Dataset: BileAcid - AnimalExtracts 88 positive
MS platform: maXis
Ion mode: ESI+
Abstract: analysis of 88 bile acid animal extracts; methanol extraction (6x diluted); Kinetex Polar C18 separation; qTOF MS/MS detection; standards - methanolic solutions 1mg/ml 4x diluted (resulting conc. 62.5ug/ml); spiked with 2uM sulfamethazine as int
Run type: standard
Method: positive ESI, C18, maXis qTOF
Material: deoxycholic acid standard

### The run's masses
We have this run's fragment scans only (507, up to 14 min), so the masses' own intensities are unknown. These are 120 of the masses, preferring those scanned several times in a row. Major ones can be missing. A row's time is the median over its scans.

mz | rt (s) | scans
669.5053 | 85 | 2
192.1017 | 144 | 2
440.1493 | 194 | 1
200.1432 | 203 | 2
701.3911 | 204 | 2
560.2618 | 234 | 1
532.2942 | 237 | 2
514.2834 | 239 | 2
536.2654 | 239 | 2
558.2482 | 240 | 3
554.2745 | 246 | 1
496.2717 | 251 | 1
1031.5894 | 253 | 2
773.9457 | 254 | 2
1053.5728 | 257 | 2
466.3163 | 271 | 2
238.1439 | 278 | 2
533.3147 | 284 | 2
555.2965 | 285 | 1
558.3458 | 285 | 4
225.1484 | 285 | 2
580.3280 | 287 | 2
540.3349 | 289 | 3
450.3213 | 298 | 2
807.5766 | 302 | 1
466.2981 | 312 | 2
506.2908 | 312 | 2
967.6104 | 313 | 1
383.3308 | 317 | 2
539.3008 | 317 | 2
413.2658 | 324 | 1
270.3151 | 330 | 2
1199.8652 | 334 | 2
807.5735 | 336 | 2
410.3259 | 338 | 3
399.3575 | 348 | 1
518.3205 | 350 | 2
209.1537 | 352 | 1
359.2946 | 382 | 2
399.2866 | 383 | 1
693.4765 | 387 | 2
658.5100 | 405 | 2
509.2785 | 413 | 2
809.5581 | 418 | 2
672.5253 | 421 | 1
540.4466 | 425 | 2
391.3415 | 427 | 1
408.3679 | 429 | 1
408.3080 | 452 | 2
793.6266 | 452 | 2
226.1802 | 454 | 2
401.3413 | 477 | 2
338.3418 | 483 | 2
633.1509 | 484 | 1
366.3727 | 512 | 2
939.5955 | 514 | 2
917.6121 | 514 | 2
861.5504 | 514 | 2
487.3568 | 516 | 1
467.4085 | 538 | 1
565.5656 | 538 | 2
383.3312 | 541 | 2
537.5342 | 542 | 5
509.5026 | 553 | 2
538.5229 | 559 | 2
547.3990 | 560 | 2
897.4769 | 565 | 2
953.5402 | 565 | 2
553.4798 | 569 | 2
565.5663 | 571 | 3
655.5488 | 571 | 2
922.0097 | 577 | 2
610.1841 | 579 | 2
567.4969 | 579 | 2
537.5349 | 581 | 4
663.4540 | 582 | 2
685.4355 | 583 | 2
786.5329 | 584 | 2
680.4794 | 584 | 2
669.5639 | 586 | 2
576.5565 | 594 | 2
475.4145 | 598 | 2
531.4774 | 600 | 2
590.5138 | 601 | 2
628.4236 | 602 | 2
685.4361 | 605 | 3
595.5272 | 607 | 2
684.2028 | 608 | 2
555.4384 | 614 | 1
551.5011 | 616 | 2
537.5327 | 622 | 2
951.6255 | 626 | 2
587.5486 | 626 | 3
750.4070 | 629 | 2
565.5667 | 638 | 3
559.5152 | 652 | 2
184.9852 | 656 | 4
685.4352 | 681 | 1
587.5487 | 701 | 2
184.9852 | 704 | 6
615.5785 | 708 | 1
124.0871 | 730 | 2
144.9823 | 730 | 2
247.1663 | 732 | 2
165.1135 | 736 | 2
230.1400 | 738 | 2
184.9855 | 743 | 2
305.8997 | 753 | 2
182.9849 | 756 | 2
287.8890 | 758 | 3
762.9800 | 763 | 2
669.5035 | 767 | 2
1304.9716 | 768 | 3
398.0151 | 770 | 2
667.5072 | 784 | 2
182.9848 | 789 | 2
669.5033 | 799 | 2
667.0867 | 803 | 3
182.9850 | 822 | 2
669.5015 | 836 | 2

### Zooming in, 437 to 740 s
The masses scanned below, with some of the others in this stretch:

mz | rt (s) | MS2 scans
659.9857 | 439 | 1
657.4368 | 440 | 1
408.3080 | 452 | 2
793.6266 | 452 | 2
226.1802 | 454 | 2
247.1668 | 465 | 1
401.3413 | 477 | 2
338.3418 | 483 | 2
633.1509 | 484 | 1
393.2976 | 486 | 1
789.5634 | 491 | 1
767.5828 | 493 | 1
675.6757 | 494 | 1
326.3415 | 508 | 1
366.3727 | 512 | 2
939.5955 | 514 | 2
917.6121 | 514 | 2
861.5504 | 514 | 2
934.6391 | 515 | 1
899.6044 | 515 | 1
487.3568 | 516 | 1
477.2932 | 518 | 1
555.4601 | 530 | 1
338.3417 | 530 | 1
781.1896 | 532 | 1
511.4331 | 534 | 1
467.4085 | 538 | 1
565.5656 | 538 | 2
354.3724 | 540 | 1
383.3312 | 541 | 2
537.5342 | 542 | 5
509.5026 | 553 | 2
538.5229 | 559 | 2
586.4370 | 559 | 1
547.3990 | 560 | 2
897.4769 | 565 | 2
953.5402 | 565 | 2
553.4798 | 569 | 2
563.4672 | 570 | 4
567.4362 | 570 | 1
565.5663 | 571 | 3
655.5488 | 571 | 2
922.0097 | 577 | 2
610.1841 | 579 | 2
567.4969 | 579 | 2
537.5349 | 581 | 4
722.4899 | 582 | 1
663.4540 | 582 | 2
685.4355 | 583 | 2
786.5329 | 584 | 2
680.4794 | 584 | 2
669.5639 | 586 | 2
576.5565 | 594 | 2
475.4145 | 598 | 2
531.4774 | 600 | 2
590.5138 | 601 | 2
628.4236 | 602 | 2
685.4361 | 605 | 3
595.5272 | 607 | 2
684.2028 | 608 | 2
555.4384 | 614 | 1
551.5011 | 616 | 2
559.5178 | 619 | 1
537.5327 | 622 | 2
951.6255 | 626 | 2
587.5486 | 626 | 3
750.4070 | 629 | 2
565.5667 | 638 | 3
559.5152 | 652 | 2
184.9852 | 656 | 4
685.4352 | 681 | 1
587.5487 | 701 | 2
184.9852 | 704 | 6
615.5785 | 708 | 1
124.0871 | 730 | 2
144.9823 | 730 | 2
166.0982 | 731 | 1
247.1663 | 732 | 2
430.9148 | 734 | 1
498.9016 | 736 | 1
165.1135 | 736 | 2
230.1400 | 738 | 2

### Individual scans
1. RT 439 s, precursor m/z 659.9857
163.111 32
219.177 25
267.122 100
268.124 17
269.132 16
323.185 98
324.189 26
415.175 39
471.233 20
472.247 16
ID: Low-mass fragments fit 163.111 C11H15O+.

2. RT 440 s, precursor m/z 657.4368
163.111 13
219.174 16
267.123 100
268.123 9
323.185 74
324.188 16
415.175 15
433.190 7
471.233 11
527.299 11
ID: Tentatively CC(C)(C)c1cc(CCC(=O)OCC(CO)(CO)COC(=O)CCc2cc(C(C)(C)C)c(O)c(C(C)(C)C)c2)cc(C(C)(C)C)c1O (C39H60O8, [M+H]+).
Chance of each structure for C39H60O8 [M+H]+:
  CC(C)(C)c1cc(CCC(=O)OCC(CO)(CO)COC(=O)CCc2cc(C(C)(C)C)c(O)c(C(C)(C)C)c2)cc(C(C)(C)C)c1O (64%)
  CC(C)(C)c1cc(CCC(=O)OCC(C)(COC(=O)CCc2cc(C(C)(C)C)c(O)c(C(C)(C)C)c2)C(O)O)cc(C(C)(C)C)c1O (7%)
  something else (29%)
Fragment ions:
  163.111 = C11H15O+
  219.174 = C15H23O+
  267.123 = C14H19O5+
  323.185 = C18H27O5+
  415.175 = C23H27O7+
  527.299 = C31H43O7+

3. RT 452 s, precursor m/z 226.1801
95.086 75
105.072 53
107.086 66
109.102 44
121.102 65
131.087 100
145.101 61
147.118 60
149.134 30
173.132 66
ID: Best ion formula, uncertain: C13H24NO2+. This spectrum alone may not be enough to confirm it.
Fragment ions:
  95.086 = C7H11+
  107.086 = C8H11+
  109.102 = C8H13+
  121.102 = C9H13+
  145.101 = C11H13+
  173.132 = C13H17+ (loss of 2 H2O + NH3)

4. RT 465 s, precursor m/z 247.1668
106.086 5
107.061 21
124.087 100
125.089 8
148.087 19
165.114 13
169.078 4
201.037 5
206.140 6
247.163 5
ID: Best ion formula, uncertain: C12H19N6+.
Fragment ions:
  107.061 = C6H7N2+
  124.087 = C6H10N3+
  148.087 = C8H10N3+ (loss of C4H9N3)
  165.114 = C8H13N4+ (loss of C4H6N2)
  206.140 = C10H16N5+ (loss of C2H3N)

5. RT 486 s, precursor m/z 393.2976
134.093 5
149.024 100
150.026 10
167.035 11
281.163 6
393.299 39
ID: Ion formula C22H42NaO4+; adduct and structure open. This scan alone may not settle the call.

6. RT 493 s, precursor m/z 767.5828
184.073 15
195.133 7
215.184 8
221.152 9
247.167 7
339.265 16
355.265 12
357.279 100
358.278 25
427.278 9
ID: Best ion formula, uncertain: C48H79O7+. This spectrum alone may not be enough to confirm it.
Fragment ions:
  357.279 = C24H37O2+

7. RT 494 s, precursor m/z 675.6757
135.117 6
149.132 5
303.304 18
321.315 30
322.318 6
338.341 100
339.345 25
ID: Ion formula C44H87N2O2+; adduct and structure open. Likely class: Fatty Acyls.
Fragment ions:
  135.117 = C10H15+
  149.132 = C11H17+
  303.304 = C22H39+
  321.315 = C22H41O+
  338.341 = C22H44NO+

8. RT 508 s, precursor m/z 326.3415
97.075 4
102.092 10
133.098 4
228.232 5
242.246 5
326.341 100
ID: Ion formula C21H44NO+; adduct and structure open.
Fragment ions:
  102.092 = C5H12NO+
  228.232 = C14H30NO+ (loss of C7H14)
  326.341 = C21H44NO+ (precursor)

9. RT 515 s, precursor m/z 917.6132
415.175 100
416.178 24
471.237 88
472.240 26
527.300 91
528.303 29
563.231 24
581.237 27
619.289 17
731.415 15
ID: Tentatively CC(C)(C)c1cc(CCC(=O)OCC(CO)(COC(=O)CCc2cc(C(C)(C)C)c(O)c(C(C)(C)C)c2)COC(=O)CCc2cc(C(C)(C)C)c(O)c(C(C)(C)C)c2)cc(C(C)(C)C)c1O (C56H84O10, [M+H]+). This scan alone may not settle the call.
Chance of each structure for C56H84O10 [M+H]+:
  CC(C)(C)c1cc(CCC(=O)OCC(CO)(COC(=O)CCc2cc(C(C)(C)C)c(O)c(C(C)(C)C)c2)COC(=O)CCc2cc(C(C)(C)C)c(O)c(C(C)(C)C)c2)cc(C(C)(C)C)c1O (68%)
  something else (32%)
Fragment ions:
  415.175 = C23H27O7+
  471.237 = C27H35O7+
  527.300 = C31H43O7+
  581.237 = C32H37O10+
  619.289 = C36H43O9+
  731.415 = C44H59O9+

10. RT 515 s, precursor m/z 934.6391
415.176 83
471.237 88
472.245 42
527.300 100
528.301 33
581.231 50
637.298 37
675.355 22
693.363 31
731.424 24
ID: Comes out with scan 9, and together they fit one molecule, C56H84O10, as [M+H]+ there and [M+NH4]+ here. That would make the ion C56H88NO10+.
Fragment ions:
  415.176 = C23H27O7+
  471.237 = C27H35O7+
  472.245 = C27H36O7+•
  527.300 = C31H43O7+
  637.298 = C36H45O10+
  693.363 = C40H53O10+

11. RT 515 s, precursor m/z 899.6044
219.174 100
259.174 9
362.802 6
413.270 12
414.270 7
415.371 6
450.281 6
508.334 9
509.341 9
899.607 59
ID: Best ion formula, uncertain: C56H83O9+. This ion alone may not settle the call.
Fragment ions:
  219.174 = C15H23O+
  413.270 = C26H37O4+
  509.341 = C36H45O2+
  899.607 = C56H83O9+ (precursor)

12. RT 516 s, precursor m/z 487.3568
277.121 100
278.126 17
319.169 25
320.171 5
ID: Ranked ion formulas (unconfirmed): C34H47O2+ 0.65. Assuming C34H47O2+: fragment formulas: 319.169 C22H23O2+, 277.121 C19H17O2+.

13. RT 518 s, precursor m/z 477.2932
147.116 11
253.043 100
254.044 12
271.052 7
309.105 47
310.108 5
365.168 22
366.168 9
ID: Ranked ion formulas (unconfirmed): C24H42N2NaO6+ 0.16.

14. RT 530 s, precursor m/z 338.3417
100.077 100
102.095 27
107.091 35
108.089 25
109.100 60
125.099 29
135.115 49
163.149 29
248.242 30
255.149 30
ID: Ion formula C22H44NO+; adduct and structure open. This scan alone may not settle the call. Much of the strong signal is not assigned to this ion.

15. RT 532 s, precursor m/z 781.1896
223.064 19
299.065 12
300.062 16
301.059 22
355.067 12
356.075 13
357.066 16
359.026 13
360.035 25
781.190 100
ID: Likely siloxane background ion. This scan alone may not settle the call.

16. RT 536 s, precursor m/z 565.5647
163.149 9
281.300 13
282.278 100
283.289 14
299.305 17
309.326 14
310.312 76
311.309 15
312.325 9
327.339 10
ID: Best ion formula, uncertain: C36H73N2O2+. This spectrum alone may not be enough to confirm it.
Chance of each structure for C36H72N2O2 [M+H]+:
  N-[2-(hexadecanoylamino)ethyl]octadecanamide, CCCCCCCCCCCCCCCCCC(=O)NCCNC(=O)CCCCCCCCCCCCCCC (10%)
  CCCCCCCCCCCCCCCC(=O)NCCN(CC)C(=O)CCCCCCCCCCCCCCC (in silico) (4%)
  something else (86%)
Fragment ions:
  163.149 = C12H19+
  282.278 = C18H36NO+
  299.305 = C18H39N2O+
  309.326 = C20H41N2+
  312.325 = C20H42NO+

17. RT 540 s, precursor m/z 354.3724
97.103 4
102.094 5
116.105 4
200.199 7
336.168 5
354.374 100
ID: Best ion formula, uncertain: C23H48NO+.

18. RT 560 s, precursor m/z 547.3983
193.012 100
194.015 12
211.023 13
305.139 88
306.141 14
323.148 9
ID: Ion C33H55O6+, likely [M+H]+ of C33H54O6; structure open. Likely class: Benzene and substituted derivatives.
Chance of each structure for C33H54O6 [M+H]+:
  Tris(2-ethylhexyl)trimellitate, CCCCC(CC)COC(=O)c1ccc(C(=O)OCC(CC)CCCC)c(C(=O)OCC(CC)CCCC)c1 (27%)
  trioctyl benzene-1,2,4-tricarboxylate, CCCCCCCCOC(=O)c1ccc(C(=O)OCCCCCCCC)c(C(=O)OCCCCCCCC)c1 (19%)
  tris(6-methylheptyl) benzene-1,2,4-tricarboxylate, CC(C)CCCCCOC(=O)c1ccc(C(=O)OCCCCCC(C)C)c(C(=O)OCCCCCC(C)C)c1 (5%)
  trioctan-2-yl benzene-1,2,4-tricarboxylate, CCCCCCC(C)OC(=O)c1ccc(C(=O)OC(C)CCCCCC)c(C(=O)OC(C)CCCCCC)c1 (4%)
  something else (45%)
Fragment ions:
  193.012 = C9H5O5+
  211.023 = C9H7O6+
  305.139 = C17H21O5+
  323.148 = C17H23O6+

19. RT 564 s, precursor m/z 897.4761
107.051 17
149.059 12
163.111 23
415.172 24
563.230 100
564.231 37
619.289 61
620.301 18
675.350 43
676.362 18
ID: Best ion formula, uncertain: C53H69O12+.

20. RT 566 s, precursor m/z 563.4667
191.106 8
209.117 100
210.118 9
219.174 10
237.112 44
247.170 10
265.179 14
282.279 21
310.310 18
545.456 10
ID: Best ion formula, uncertain: C35H63O5+.
Fragment ions:
  191.106 = C12H15O2+
  209.117 = C12H17O3+
  219.174 = C15H23O+
  237.112 = C13H17O4+
  265.179 = C16H25O3+
  545.456 = C35H61O4+ (loss of H2O)

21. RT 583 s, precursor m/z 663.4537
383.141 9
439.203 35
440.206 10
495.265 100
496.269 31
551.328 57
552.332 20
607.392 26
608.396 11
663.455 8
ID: Tris(2,4-di-tert-butylphenyl)phosphate, C42H63O4P, [M+H]+, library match (level 2). SMILES CC(C)(C)c1cc(C(C)(C)C)ccc1OP(=O)(Oc1ccc(C(C)(C)C)cc1C(C)(C)C)Oc1ccc(C(C)(C)C)cc1C(C)(C)C. Belongs to Organic acids and derivatives > Organic phosphoric acids and derivatives.
Fragment ions:
  383.141 = C22H24O4P+
  439.203 = C26H32O4P+
  495.265 = C30H40O4P+
  551.328 = C34H48O4P+
  607.392 = C38H56O4P+ (loss of C4H8)
  663.455 = C42H64O4P+ (precursor)

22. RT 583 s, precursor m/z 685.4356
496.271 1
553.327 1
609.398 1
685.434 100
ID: Comes out with scan 21, and the two masses fit one molecule, C42H63O4P, as [M+H]+ there and [M+Na]+ here. So this ion is probably C42H63NaO4P+.

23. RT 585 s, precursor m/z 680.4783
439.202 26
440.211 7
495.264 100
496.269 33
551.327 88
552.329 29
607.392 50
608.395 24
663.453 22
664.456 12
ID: Appears at about the same time as scan 21, and the two masses fit one molecule, C42H63O4P, as [M+H]+ there and [M+NH4]+ here. Likely Tris(2,4-di-tert-butylphenyl)phosphate, CC(C)(C)c1ccc(OP(=O)(Oc2ccc(C(C)(C)C)cc2C(C)(C)C)Oc2ccc(C(C)(C)C)cc2C(C)(C)C)c(C(C)(C)C)c1 (C42H63O4P, [M+NH4]+). Likely class: Organic phosphoric acids and derivatives.
Chance of each structure for C42H63O4P [M+NH4]+:
  Tris(2,4-di-tert-butylphenyl)phosphate, CC(C)(C)c1ccc(OP(=O)(Oc2ccc(C(C)(C)C)cc2C(C)(C)C)Oc2ccc(C(C)(C)C)cc2C(C)(C)C)c(C(C)(C)C)c1 (80%)
  something else (20%)
Fragment ions:
  439.202 = C26H32O4P+
  495.264 = C30H40O4P+
  551.327 = C34H48O4P+
  607.392 = C38H56O4P+ (loss of C4H11N)
  663.453 = C42H64O4P+ (loss of NH3)

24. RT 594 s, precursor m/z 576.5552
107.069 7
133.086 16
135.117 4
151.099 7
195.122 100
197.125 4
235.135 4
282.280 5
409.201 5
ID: Ion C34H74NO5+, likely [M+NH4]+ of C34H70O5; structure open.
Chance of each structure for C34H70O5 [M+NH4]+:
  CCCCCCCCCCCCCCCCCCCCCCCCCCOCCOCCOCCOCCO (in silico) (15%)
  CCCCCCCCCCCCCOCCOCCOCCOCCOCCCCCCCCCCCCC (5%)
  something else (80%)
Fragment ions:
  135.117 = C10H15+
  195.122 = C8H19O5+

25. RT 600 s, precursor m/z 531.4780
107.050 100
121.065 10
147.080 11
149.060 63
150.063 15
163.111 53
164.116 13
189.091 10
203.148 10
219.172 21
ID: Low-mass fragments fit 147.080 C10H11O+, 121.065 C8H9O+.

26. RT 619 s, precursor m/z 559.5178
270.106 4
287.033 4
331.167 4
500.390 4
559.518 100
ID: Best ion formula, uncertain: C34H68N2NaO2+. This ion alone may not settle the call.

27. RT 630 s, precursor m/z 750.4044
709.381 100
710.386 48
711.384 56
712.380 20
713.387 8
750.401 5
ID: Ranked ion formulas (unconfirmed): C37H61NNaO13+ 0.18.

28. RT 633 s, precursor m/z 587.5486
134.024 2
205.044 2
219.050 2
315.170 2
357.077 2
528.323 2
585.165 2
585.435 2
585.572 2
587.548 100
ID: Ion formula C36H72N2NaO2+; adduct and structure open. This ion alone may not settle the call.

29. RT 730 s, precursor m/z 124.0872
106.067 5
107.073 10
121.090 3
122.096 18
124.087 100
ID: Best ion formula, uncertain: C6H10N3+.

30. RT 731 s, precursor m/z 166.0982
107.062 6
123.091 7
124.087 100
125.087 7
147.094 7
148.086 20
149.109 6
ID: Precursor loses C2H2O to 124.087. Low-mass fragments fit 148.086 C8H10N3+, 124.087 C6H10N3+.

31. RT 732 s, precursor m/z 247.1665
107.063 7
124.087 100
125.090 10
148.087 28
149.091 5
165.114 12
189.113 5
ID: Ion formula C12H19N6+; adduct and structure open. This ion alone may not settle the call.
Fragment ions:
  124.087 = C6H10N3+
  148.087 = C8H10N3+ (loss of C4H9N3)
  189.113 = C10H13N4+ (loss of C2H6N2)

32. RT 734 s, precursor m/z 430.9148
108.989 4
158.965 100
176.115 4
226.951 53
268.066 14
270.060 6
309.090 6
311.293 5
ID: Likely salt cluster ion.

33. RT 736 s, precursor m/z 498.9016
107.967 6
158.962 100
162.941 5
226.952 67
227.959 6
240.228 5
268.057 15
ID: Likely salt cluster ion.

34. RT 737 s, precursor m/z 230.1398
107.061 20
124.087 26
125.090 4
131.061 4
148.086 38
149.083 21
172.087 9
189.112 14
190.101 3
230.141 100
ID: Ion formula C12H16N5+; adduct and structure open. Likely class: Diazines.
Fragment ions:
  107.061 = C6H7N2+
  124.087 = C6H10N3+
  131.061 = C8H7N2+ (loss of C4H9N3)
  148.086 = C8H10N3+ (loss of C4H6N2)
  172.087 = C10H10N3+ (loss of C2H6N2)
  189.112 = C10H13N4+ (loss of C2H3N)
  230.141 = C12H16N5+ (precursor)

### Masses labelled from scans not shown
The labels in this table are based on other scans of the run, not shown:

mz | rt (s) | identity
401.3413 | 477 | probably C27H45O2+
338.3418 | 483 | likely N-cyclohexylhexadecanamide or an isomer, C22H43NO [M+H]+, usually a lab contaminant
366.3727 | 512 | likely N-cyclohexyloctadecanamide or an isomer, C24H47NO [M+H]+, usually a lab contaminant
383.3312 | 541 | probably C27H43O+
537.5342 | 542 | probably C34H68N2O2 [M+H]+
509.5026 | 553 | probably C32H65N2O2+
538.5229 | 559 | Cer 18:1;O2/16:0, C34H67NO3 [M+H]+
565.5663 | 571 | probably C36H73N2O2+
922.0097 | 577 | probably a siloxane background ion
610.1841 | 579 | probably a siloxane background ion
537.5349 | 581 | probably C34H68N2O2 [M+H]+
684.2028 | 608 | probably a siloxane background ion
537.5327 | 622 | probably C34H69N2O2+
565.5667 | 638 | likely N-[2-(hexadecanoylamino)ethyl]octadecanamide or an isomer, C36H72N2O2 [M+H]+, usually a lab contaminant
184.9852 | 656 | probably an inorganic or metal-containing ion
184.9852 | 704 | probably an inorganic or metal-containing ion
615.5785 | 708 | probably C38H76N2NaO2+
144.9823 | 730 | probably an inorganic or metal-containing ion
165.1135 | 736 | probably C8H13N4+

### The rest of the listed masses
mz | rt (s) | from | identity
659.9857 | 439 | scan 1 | unknown
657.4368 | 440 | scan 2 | tentatively CC(C)(C)c1cc(CCC(=O)OCC(CO)(CO)COC(=O)CCc2cc(C(C)(C)C)c(O)c(C(C)(C)C)c2)cc(C(C)(C)C)c1O, C39H60O8 [M+H]+, usually a lab contaminant
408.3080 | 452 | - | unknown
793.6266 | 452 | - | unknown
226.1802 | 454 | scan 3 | tentatively C13H24NO2+
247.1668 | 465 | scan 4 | tentatively C12H19N6+
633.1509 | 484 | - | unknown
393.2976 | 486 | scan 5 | probably C22H42NaO4+
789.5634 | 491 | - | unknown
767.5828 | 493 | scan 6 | tentatively C48H79O7+
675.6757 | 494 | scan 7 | C44H87N2O2+
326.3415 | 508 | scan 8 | C21H44NO+
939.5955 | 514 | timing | probably [M+Na]+ of the molecule that gives 917.6121 (C56H84O10), usually a lab contaminant
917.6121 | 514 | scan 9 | tentatively CC(C)(C)c1cc(CCC(=O)OCC(CO)(COC(=O)CCc2cc(C(C)(C)C)c(O)c(C(C)(C)C)c2)COC(=O)CCc2cc(C(C)(C)C)c(O)c(C(C)(C)C)c2)cc(C(C)(C)C)c1O, C56H84O10 [M+H]+, usually a lab contaminant
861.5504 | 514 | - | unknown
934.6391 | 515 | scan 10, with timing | probably [M+NH4]+ of the molecule that gives 917.6121 (C56H84O10), usually a lab contaminant
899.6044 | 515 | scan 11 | tentatively C56H83O9+
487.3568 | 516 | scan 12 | unknown
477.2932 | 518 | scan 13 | unknown
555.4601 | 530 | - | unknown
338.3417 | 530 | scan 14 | probably C22H44NO+ (the spectrum may be mixed)
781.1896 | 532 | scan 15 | probably a siloxane background ion
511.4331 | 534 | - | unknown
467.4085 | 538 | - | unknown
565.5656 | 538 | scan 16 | tentatively C36H73N2O2+
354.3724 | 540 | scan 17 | tentatively C23H48NO+
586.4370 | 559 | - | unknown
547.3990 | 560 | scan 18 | probably C33H54O6 [M+H]+
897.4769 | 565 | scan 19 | tentatively C53H69O12+
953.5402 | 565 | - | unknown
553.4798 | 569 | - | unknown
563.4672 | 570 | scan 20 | tentatively C35H63O5+
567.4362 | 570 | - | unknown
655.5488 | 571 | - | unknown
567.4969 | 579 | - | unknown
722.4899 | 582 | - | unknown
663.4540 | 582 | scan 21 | putatively Tris(2,4-di-tert-butylphenyl)phosphate, C42H63O4P [M+H]+, usually a lab contaminant
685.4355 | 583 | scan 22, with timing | probably [M+Na]+ of the molecule that gives 663.4540 (putatively Tris(2,4-di-tert-butylphenyl)phosphate), usually a lab contaminant
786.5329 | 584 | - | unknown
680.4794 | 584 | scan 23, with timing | probably [M+NH4]+ of the molecule that gives 663.4540 (putatively Tris(2,4-di-tert-butylphenyl)phosphate), usually a lab contaminant
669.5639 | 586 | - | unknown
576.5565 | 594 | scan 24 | probably C34H70O5 [M+NH4]+
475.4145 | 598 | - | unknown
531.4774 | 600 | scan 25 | unknown
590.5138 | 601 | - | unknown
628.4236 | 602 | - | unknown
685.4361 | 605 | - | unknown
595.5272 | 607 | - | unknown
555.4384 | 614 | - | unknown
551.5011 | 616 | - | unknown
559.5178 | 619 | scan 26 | tentatively C34H68N2NaO2+
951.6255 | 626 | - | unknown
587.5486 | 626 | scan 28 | probably C36H72N2NaO2+
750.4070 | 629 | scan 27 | unknown
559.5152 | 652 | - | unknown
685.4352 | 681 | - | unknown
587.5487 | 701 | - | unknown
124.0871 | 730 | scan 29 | tentatively C6H10N3+
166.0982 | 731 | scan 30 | unknown
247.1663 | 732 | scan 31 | probably C12H19N6+
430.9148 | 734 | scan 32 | probably a salt cluster ion
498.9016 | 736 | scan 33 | probably a salt cluster ion
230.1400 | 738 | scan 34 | C12H16N5+

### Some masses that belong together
- At 514 s, 3 masses probably come from one molecule, tentatively CC(C)(C)c1cc(CCC(=O)OCC(CO)(COC(=O)CCc2cc(C(C)(C)C)c(O)c(C(C)(C)C)c2)COC(=O)CCc2cc(C(C)(C)C)c(O)c(C(C)(C)C)c2)cc(C(C)(C)C)c1O (C56H84O10), usually a lab contaminant: 917.6121 [M+H]+, 939.5955 [M+Na]+ and 934.6391 [M+NH4]+.
- At 582 s, 3 masses probably come from one molecule, putatively Tris(2,4-di-tert-butylphenyl)phosphate (C42H63O4P), usually a lab contaminant: 663.4540 [M+H]+, 685.4355 [M+Na]+ and 680.4794 [M+NH4]+.